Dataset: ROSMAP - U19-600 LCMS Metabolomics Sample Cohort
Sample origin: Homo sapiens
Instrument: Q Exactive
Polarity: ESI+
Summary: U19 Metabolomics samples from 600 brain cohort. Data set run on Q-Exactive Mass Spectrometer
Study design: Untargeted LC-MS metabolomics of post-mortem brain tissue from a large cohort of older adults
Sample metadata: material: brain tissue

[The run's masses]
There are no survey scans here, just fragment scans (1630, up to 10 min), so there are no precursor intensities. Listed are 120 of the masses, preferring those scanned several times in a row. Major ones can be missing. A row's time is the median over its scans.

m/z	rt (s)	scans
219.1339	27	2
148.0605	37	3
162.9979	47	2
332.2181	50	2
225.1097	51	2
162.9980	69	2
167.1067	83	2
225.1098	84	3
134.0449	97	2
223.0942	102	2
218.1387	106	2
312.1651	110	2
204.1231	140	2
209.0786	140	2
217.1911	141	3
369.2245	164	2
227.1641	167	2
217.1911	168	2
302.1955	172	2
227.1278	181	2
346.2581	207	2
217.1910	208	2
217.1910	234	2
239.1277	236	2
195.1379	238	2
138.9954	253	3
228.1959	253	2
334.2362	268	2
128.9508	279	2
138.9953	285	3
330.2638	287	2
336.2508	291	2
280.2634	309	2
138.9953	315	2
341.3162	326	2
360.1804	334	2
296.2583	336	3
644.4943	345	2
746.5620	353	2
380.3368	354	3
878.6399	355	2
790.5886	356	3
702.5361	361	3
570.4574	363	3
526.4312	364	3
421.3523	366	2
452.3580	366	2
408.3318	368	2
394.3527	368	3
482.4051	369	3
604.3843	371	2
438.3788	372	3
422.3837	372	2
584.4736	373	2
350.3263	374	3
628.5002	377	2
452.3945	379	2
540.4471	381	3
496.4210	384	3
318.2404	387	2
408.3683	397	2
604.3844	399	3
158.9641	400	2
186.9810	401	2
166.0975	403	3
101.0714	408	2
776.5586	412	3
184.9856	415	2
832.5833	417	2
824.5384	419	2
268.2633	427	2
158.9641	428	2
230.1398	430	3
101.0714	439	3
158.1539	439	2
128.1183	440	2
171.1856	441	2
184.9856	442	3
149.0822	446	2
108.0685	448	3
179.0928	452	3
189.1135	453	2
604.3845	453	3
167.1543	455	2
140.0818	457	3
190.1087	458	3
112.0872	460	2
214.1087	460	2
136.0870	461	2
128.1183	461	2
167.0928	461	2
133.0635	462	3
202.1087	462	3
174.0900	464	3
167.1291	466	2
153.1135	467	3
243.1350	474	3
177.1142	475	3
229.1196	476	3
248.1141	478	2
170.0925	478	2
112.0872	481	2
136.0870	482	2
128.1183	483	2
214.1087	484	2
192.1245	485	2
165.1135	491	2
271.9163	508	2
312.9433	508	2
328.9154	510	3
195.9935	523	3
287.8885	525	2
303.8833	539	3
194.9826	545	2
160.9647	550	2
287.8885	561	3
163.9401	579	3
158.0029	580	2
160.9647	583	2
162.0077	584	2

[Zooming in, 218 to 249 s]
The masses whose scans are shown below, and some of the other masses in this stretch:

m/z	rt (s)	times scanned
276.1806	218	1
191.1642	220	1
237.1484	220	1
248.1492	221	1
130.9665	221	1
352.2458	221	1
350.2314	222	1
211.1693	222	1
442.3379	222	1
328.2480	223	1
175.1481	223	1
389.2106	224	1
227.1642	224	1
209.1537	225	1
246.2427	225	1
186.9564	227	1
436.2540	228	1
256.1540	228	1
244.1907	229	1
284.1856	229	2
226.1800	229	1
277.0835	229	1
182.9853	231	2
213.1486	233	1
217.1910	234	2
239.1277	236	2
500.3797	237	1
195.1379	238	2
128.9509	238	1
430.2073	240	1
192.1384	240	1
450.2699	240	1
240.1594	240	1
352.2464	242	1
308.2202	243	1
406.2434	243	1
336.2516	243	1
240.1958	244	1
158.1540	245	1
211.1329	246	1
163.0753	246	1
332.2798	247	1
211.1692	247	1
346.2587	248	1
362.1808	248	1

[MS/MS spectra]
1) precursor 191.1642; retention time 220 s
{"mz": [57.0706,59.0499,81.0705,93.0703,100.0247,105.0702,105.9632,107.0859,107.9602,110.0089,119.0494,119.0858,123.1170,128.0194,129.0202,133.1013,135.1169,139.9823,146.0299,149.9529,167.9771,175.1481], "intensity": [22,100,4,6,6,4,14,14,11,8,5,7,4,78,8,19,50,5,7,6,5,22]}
Likely formula C10H22O3 ([M+H]+, ion C10H23O3+).

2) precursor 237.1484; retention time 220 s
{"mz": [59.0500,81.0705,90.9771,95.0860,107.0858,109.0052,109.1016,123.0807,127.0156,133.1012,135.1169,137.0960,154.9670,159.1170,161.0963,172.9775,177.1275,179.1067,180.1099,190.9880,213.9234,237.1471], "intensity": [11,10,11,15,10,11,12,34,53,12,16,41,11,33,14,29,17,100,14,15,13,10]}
Likely formula C14H20O3 ([M+H]+, ion C14H21O3+).
Possible structures for C14H20O3 [M+H]+ (probability):
CC(=O)C=C(C)C12OOC(C=C1C)CC2(C)C: 0.34
4-[5-(4-oxopentan-2-yl)furan-2-yl]pentan-2-one, CC(=O)CC(C)c1ccc(C(C)CC(C)=O)o1: 0.10
CC(=O)C=C(C)C1(O)C(C)=CC(=O)CC1(C)C: 0.03
something else: 0.53
Annotated peaks:
m/z 237.1471 C14H21O3+ (precursor)
m/z 179.1067 C11H15O2+ (loss of C3H6O)
m/z 177.1275 C12H17O+ (loss of C2H4O2)
m/z 161.0963 C11H13O+ (loss of C3H8O2)
m/z 159.1170 C12H15+ (loss of C2H6O3)
m/z 137.0960 C9H13O+
m/z 135.1169 C10H15+
m/z 133.1012 C10H13+
m/z 123.0807 C8H11O+
m/z 109.1016 C8H13+
m/z 107.0858 C8H11+
m/z 95.0860 C7H11+
m/z 81.0705 C6H9+
m/z 59.0500 C3H7O+

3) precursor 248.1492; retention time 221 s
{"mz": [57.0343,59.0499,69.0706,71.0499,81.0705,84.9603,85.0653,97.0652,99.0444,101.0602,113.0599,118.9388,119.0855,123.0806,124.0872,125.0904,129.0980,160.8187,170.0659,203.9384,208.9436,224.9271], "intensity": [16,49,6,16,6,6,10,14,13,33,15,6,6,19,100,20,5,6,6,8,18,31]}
Tentative composition C12H26NS2+. The call may need more than this one scan. Much of the strong signal is not assigned to this ion.

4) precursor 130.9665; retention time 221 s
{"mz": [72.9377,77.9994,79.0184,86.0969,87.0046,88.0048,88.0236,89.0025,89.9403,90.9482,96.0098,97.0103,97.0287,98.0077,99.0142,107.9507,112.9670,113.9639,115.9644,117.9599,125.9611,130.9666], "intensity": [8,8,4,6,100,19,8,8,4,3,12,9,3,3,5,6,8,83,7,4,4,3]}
Likely iron adduct ion: FeC2H5NO2+. This scan alone may not settle the call.

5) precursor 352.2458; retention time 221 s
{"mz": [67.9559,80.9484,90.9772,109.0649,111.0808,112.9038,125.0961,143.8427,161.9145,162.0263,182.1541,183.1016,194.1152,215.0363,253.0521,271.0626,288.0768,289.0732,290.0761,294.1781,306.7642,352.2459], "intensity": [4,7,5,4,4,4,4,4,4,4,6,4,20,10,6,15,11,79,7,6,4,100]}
Tentative composition C18H35NNaO4+. This ion alone may not settle the call.

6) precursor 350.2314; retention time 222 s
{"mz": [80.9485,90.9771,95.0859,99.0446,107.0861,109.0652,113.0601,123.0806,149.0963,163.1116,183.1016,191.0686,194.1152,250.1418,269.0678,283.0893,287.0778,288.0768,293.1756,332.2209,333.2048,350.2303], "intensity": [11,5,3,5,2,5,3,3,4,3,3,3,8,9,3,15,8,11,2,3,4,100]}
Tentative composition C18H33NNaO4+. This scan alone may not settle the call.

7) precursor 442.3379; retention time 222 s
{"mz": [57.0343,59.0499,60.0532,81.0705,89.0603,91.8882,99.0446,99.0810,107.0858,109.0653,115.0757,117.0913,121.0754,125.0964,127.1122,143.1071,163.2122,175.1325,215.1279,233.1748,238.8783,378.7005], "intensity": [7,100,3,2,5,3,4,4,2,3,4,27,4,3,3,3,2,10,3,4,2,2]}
[M+NH4]+ of C21H44O8, probably PPG (7), CC(O)COC(C)COC(C)COC(C)COC(C)COC(C)COC(C)CO. Class: Organooxygen compounds.
Possible structures for C21H44O8 [M+NH4]+ (probability):
PPG (7), CC(O)COC(C)COC(C)COC(C)COC(C)COC(C)COC(C)CO: 0.83
CC(O)COCC(C)OCC(C)OCC(C)OCC(C)OCC(C)OCC(C)O: 0.03
something else: 0.14
Annotated peaks:
m/z 233.1748 C12H25O4+
m/z 175.1325 C9H19O3+
m/z 117.0913 C6H13O2+
m/z 115.0757 C6H11O2+
m/z 99.0446 C5H7O2+
m/z 89.0603 C4H9O2+ (piece *COC(C)CO)
m/z 59.0499 C3H7O+
m/z 57.0343 C3H5O+

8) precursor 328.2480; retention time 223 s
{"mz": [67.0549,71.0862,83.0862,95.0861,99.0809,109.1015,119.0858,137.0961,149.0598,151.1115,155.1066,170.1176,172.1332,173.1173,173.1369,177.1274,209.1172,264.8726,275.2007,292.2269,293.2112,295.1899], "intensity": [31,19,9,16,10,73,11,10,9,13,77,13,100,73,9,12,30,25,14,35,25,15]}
Ion formula C18H34NO4+; adduct and structure open.
Annotated peaks:
m/z 293.2112 C18H29O3+ (loss of H2O + NH3)
m/z 292.2269 C18H30NO2+ (loss of 2 H2O)
m/z 275.2007 C18H27O2+ (loss of 2 H2O + NH3)
m/z 177.1274 C12H17O+
m/z 173.1173 C9H17O3+
m/z 172.1332 C9H18NO2+
m/z 170.1176 C9H16NO2+
m/z 155.1066 C9H15O2+
m/z 151.1115 C10H15O+
m/z 149.0598 C9H9O2+
m/z 137.0961 C9H13O+
m/z 119.0858 C9H11+
m/z 109.1015 C8H13+
m/z 99.0809 C6H11O+
m/z 95.0861 C7H11+
m/z 83.0862 C6H11+
m/z 71.0862 C5H11+
m/z 67.0549 C5H7+

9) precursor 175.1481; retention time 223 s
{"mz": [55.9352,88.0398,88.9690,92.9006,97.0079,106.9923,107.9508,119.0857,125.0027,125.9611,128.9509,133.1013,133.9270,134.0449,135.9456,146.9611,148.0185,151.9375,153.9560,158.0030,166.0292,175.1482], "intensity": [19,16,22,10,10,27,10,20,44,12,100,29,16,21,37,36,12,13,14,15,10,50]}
Tentative composition C13H19+. This scan alone may not settle the call. Much of the strong signal is not assigned to this ion.

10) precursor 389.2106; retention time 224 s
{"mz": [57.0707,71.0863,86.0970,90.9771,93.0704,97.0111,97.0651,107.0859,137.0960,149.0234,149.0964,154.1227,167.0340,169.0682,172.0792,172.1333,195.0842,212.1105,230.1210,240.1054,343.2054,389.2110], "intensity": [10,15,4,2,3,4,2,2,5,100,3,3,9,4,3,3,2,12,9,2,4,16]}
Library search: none. Tentative formulas, best first: C18H33N2O5S+ 0.64; C26H29O3+ 0.36. The first would be C18H32N2O5S as [M+H]+. If C18H33N2O5S+: assigned ions: 230.1210 C11H20NO2S+, 212.1105 C11H18NOS+, 167.0340 C8H7O4+, 149.0234 C8H5O3+, 137.0960 C9H13O+, 71.0863 C5H11+, 57.0707 C4H9+.

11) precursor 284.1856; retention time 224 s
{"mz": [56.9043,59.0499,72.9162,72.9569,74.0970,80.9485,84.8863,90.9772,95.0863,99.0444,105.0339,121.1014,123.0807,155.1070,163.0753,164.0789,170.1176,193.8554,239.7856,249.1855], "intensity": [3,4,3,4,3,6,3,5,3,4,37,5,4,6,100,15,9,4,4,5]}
Likely formula C15H22O4 ([M+NH4]+, ion C15H26NO4+). Much of the strong signal is not assigned to this ion.

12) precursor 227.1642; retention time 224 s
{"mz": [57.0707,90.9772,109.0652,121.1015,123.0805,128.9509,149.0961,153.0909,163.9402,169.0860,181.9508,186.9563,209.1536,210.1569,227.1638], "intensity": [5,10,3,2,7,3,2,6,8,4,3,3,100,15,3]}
Likely formula C13H22O3 ([M+H]+, ion C13H23O3+).
Annotated peaks:
m/z 227.1638 C13H23O3+ (precursor)
m/z 209.1536 C13H21O2+ (loss of H2O)
m/z 153.0909 C9H13O2+ (loss of C4H10O)
m/z 123.0805 C8H11O+
m/z 57.0707 C4H9+

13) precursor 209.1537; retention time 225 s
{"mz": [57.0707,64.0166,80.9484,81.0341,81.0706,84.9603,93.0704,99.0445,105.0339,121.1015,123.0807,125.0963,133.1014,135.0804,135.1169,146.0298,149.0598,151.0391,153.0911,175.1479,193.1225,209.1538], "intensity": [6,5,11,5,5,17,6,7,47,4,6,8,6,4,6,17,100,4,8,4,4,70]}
Tentative composition C13H21O2+. Much of the strong signal is not assigned to this ion.

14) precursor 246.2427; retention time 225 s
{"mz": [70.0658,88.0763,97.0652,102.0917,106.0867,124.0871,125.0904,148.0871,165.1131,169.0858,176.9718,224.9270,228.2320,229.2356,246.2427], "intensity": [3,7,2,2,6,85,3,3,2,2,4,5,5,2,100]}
Ion formula C14H32NO2+; adduct and structure open.

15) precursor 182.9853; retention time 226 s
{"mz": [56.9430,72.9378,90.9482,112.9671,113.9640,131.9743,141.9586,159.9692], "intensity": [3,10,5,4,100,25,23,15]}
Reads as inorganic or metal-containing ion.

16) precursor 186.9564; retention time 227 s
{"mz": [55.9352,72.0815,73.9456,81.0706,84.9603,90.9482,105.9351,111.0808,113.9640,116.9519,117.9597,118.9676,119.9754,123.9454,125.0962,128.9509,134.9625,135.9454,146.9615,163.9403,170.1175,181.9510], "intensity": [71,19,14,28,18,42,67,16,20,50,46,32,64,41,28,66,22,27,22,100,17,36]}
Reads as inorganic or metal-containing ion.

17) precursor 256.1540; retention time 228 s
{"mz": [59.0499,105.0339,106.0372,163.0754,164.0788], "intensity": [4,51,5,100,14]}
Likely formula C13H18O4 ([M+NH4]+, ion C13H22NO4+). Class: Benzene and substituted derivatives.
Possible structures for C13H18O4 [M+NH4]+ (probability):
1-(2-hydroxypropoxy)propan-2-yl benzoate, CC(O)COCC(C)OC(=O)c1ccccc1: 0.13
1-(1-hydroxypropan-2-yloxy)propan-2-yl benzoate, CC(CO)OCC(C)OC(=O)c1ccccc1: 0.10
2-(2-hydroxypropoxy)propyl benzoate, CC(O)COC(C)COC(=O)c1ccccc1: 0.04
2-(1-hydroxypropan-2-yloxy)propyl benzoate, CC(CO)OC(C)COC(=O)c1ccccc1: 0.03
something else: 0.70
Annotated peaks:
m/z 163.0754 C10H11O2+
m/z 105.0339 C7H5O+

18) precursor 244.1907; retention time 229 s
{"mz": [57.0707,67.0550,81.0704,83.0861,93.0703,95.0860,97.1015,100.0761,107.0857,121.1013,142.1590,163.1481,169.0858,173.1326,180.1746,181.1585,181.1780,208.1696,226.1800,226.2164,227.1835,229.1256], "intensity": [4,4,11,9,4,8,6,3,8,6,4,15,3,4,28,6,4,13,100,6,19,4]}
Likely formula C13H25NO3 ([M+H]+, ion C13H26NO3+). Class: Fatty Acyls.
Possible structures for C13H25NO3 [M+H]+ (probability):
13-amino-13-oxotridecanoic acid, NC(=O)CCCCCCCCCCCC(=O)O (in silico): 0.21
something else: 0.79
Annotated peaks:
m/z 226.1800 C13H24NO2+ (loss of H2O)
m/z 208.1696 C13H22NO+ (loss of 2 H2O)
m/z 181.1585 C12H21O+ (loss of CH5NO2)
m/z 180.1746 C12H22N+ (loss of CH2O2 + H2O)
m/z 173.1326 C13H17+
m/z 163.1481 C12H19+
m/z 142.1590 C9H20N+
m/z 121.1013 C9H13+
m/z 107.0857 C8H11+
m/z 97.1015 C7H13+
m/z 95.0860 C7H11+
m/z 83.0861 C6H11+
m/z 81.0704 C6H9+
m/z 67.0550 C5H7+

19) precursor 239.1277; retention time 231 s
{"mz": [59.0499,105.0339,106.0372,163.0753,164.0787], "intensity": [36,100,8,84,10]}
Likely formula C13H18O4 ([M+H]+, ion C13H19O4+).
Possible structures for C13H18O4 [M+H]+ (probability):
2-[2-(2-methoxyethoxy)ethoxy]-1-phenylethanone, COCCOCCOCC(=O)c1ccccc1: 0.14
1-(2-hydroxypropoxy)propan-2-yl benzoate, CC(O)COCC(C)OC(=O)c1ccccc1: 0.09
something else: 0.77
Annotated peaks:
m/z 163.0753 C10H11O2+ (loss of C3H8O2)
m/z 105.0339 C7H5O+
m/z 59.0499 C3H7O+

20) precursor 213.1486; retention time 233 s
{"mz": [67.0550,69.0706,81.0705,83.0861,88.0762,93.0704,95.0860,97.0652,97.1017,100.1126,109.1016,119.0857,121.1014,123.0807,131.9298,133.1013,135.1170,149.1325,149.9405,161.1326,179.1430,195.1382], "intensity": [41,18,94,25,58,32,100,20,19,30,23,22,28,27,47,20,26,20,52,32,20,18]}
Ion formula C12H21O3+; adduct and structure open.
Annotated peaks:
m/z 195.1382 C12H19O2+ (loss of H2O)
m/z 149.1325 C11H17+ (loss of CH2O2 + H2O)
m/z 135.1170 C10H15+ (loss of C2H6O3)
m/z 133.1013 C10H13+
m/z 123.0807 C8H11O+ (loss of C4H10O2)
m/z 121.1014 C9H13+ (loss of C3H8O3)
m/z 119.0857 C9H11+
m/z 109.1016 C8H13+
m/z 97.1017 C7H13+
m/z 97.0652 C6H9O+
m/z 95.0860 C7H11+
m/z 93.0704 C7H9+
m/z 83.0861 C6H11+
m/z 81.0705 C6H9+
m/z 69.0706 C5H9+
m/z 67.0550 C5H7+

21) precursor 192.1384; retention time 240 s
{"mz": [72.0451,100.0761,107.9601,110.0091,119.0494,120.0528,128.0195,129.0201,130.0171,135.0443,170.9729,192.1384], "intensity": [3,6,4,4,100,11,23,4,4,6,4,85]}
Ion formula C12H18NO+; adduct and structure open. Class: Benzene and substituted derivatives.
Annotated peaks:
m/z 192.1384 C12H18NO+ (precursor)
m/z 119.0494 C8H7O+ (loss of C4H11N)
m/z 100.0761 C5H10NO+ (loss of C7H8)

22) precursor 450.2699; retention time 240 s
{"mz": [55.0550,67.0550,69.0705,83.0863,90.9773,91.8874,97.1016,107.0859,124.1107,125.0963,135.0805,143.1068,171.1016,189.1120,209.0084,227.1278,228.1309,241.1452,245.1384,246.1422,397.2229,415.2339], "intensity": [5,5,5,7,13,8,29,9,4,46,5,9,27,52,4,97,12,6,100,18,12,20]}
Tentative composition C21H40NO9+.
Annotated peaks:
m/z 415.2339 C21H35O8+ (loss of H2O + NH3)
m/z 397.2229 C21H33O7+ (loss of 2 H2O + NH3)
m/z 245.1384 C12H21O5+
m/z 227.1278 C12H19O4+
m/z 209.0084 C9H5O6+
m/z 189.1120 C9H17O4+
m/z 171.1016 C9H15O3+
m/z 143.1068 C8H15O2+
m/z 135.0805 C9H11O+
m/z 125.0963 C8H13O+
m/z 107.0859 C8H11+
m/z 97.1016 C7H13+
m/z 83.0863 C6H11+
m/z 69.0705 C5H9+
m/z 67.0550 C5H7+
m/z 55.0550 C4H7+

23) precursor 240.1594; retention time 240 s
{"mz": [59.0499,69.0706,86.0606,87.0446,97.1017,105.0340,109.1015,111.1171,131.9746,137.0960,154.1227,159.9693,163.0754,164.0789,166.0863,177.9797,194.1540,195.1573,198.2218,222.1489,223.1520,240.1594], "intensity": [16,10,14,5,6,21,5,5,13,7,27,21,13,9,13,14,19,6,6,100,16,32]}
Ion formula C13H22NO3+; adduct and structure open.
Annotated peaks:
m/z 240.1594 C13H22NO3+ (precursor)
m/z 222.1489 C13H20NO2+ (loss of H2O)
m/z 194.1540 C12H20NO+ (loss of CH2O2)
m/z 166.0863 C9H12NO2+ (loss of C4H10O)
m/z 163.0754 C10H11O2+
m/z 154.1227 C9H16NO+ (loss of C4H6O2)
m/z 137.0960 C9H13O+
m/z 111.1171 C8H15+
m/z 109.1015 C8H13+
m/z 105.0340 C7H5O+
m/z 97.1017 C7H13+
m/z 87.0446 C4H7O2+
m/z 86.0606 C4H8NO+
m/z 69.0706 C5H9+
m/z 59.0499 C3H7O+

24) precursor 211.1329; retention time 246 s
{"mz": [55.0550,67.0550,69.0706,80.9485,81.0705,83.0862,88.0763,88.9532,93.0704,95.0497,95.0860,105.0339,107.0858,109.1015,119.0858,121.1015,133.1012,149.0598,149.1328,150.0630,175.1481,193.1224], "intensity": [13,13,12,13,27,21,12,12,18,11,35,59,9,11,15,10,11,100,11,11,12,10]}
Ion formula C12H19O3+; adduct and structure open.
Annotated peaks:
m/z 193.1224 C12H17O2+ (loss of H2O)
m/z 149.1328 C11H17+ (loss of CH2O3)
m/z 149.0598 C9H9O2+
m/z 133.1012 C10H13+ (loss of C2H6O3)
m/z 121.1015 C9H13+ (loss of C3H6O3)
m/z 119.0858 C9H11+ (loss of C3H8O3)
m/z 109.1015 C8H13+
m/z 107.0858 C8H11+
m/z 105.0339 C7H5O+
m/z 95.0860 C7H11+
m/z 95.0497 C6H7O+
m/z 93.0704 C7H9+
m/z 83.0862 C6H11+
m/z 81.0705 C6H9+
m/z 69.0706 C5H9+
m/z 67.0550 C5H7+
m/z 55.0550 C4H7+

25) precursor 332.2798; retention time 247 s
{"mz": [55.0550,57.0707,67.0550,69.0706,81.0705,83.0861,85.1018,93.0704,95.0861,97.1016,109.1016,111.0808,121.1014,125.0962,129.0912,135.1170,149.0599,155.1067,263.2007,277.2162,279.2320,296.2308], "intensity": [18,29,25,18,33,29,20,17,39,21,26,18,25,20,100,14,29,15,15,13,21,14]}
Ion formula C18H38NO4+; adduct and structure open.
Annotated peaks:
m/z 279.2320 C18H31O2+ (loss of 2 H2O + NH3)
m/z 155.1067 C9H15O2+
m/z 135.1170 C10H15+
m/z 129.0912 C7H13O2+
m/z 125.0962 C8H13O+
m/z 121.1014 C9H13+
m/z 111.0808 C7H11O+
m/z 109.1016 C8H13+
m/z 97.1016 C7H13+
m/z 95.0861 C7H11+
m/z 93.0704 C7H9+
m/z 85.1018 C6H13+
m/z 83.0861 C6H11+
m/z 81.0705 C6H9+
m/z 69.0706 C5H9+
m/z 67.0550 C5H7+
m/z 57.0707 C4H9+
m/z 55.0550 C4H7+

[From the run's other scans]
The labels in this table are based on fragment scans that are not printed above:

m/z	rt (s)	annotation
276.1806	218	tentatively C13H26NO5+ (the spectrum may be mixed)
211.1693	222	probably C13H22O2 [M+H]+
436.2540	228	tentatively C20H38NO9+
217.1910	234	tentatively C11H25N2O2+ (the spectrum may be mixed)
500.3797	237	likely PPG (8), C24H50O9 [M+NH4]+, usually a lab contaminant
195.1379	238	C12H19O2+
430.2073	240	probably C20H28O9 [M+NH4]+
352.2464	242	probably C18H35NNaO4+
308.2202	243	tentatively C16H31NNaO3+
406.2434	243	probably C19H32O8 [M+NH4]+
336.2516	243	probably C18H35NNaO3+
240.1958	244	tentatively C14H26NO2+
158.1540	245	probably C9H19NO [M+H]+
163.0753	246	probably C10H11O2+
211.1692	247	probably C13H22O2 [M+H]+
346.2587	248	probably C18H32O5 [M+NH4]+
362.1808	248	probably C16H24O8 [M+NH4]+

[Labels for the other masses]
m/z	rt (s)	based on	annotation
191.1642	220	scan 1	probably C10H22O3 [M+H]+
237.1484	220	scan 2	probably C14H20O3 [M+H]+
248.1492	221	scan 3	tentatively C12H26NS2+ (the spectrum may be mixed)
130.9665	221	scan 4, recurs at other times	probably an iron adduct ion (perhaps background, or a peak's tail)
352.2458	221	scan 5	tentatively C18H35NNaO4+
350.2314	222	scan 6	tentatively C18H33NNaO4+
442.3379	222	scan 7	likely PPG (7), C21H44O8 [M+NH4]+, usually a lab contaminant
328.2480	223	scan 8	C18H34NO4+
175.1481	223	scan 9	tentatively C13H19+ (the spectrum may be mixed)
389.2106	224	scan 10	no label
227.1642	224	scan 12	probably C13H22O3 [M+H]+
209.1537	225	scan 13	tentatively C13H21O2+ (the spectrum may be mixed)
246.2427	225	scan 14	probably C14H32NO2+
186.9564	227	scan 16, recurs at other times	probably an inorganic or metal-containing ion (perhaps background, or a peak's tail)
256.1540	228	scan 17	probably C13H18O4 [M+NH4]+
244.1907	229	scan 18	probably C13H25NO3 [M+H]+
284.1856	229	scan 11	probably C15H22O4 [M+NH4]+ (the spectrum may be mixed)
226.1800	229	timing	probably [M+H-H2O]+ of the molecule that gives 244.1907 (C13H25NO3)
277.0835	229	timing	probably [M+K]+ of the molecule that gives 256.1540 (C13H18O4)
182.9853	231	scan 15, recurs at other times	probably an inorganic or metal-containing ion (perhaps background, or a peak's tail)
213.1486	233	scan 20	C12H21O3+
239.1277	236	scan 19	probably C13H18O4 [M+H]+
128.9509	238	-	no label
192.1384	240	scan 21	C12H18NO+
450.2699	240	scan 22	tentatively C21H40NO9+
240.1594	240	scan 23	C13H22NO3+
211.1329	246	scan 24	C12H19O3+
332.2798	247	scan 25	C18H38NO4+

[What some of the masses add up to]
- At 228 s, 2 masses probably come from one molecule, C13H18O4: 256.1540 [M+NH4]+ and 277.0835 [M+K]+.
- At 229 s, 2 masses probably come from one molecule, C13H25NO3: 244.1907 [M+H]+ and 226.1800 [M+H-H2O]+.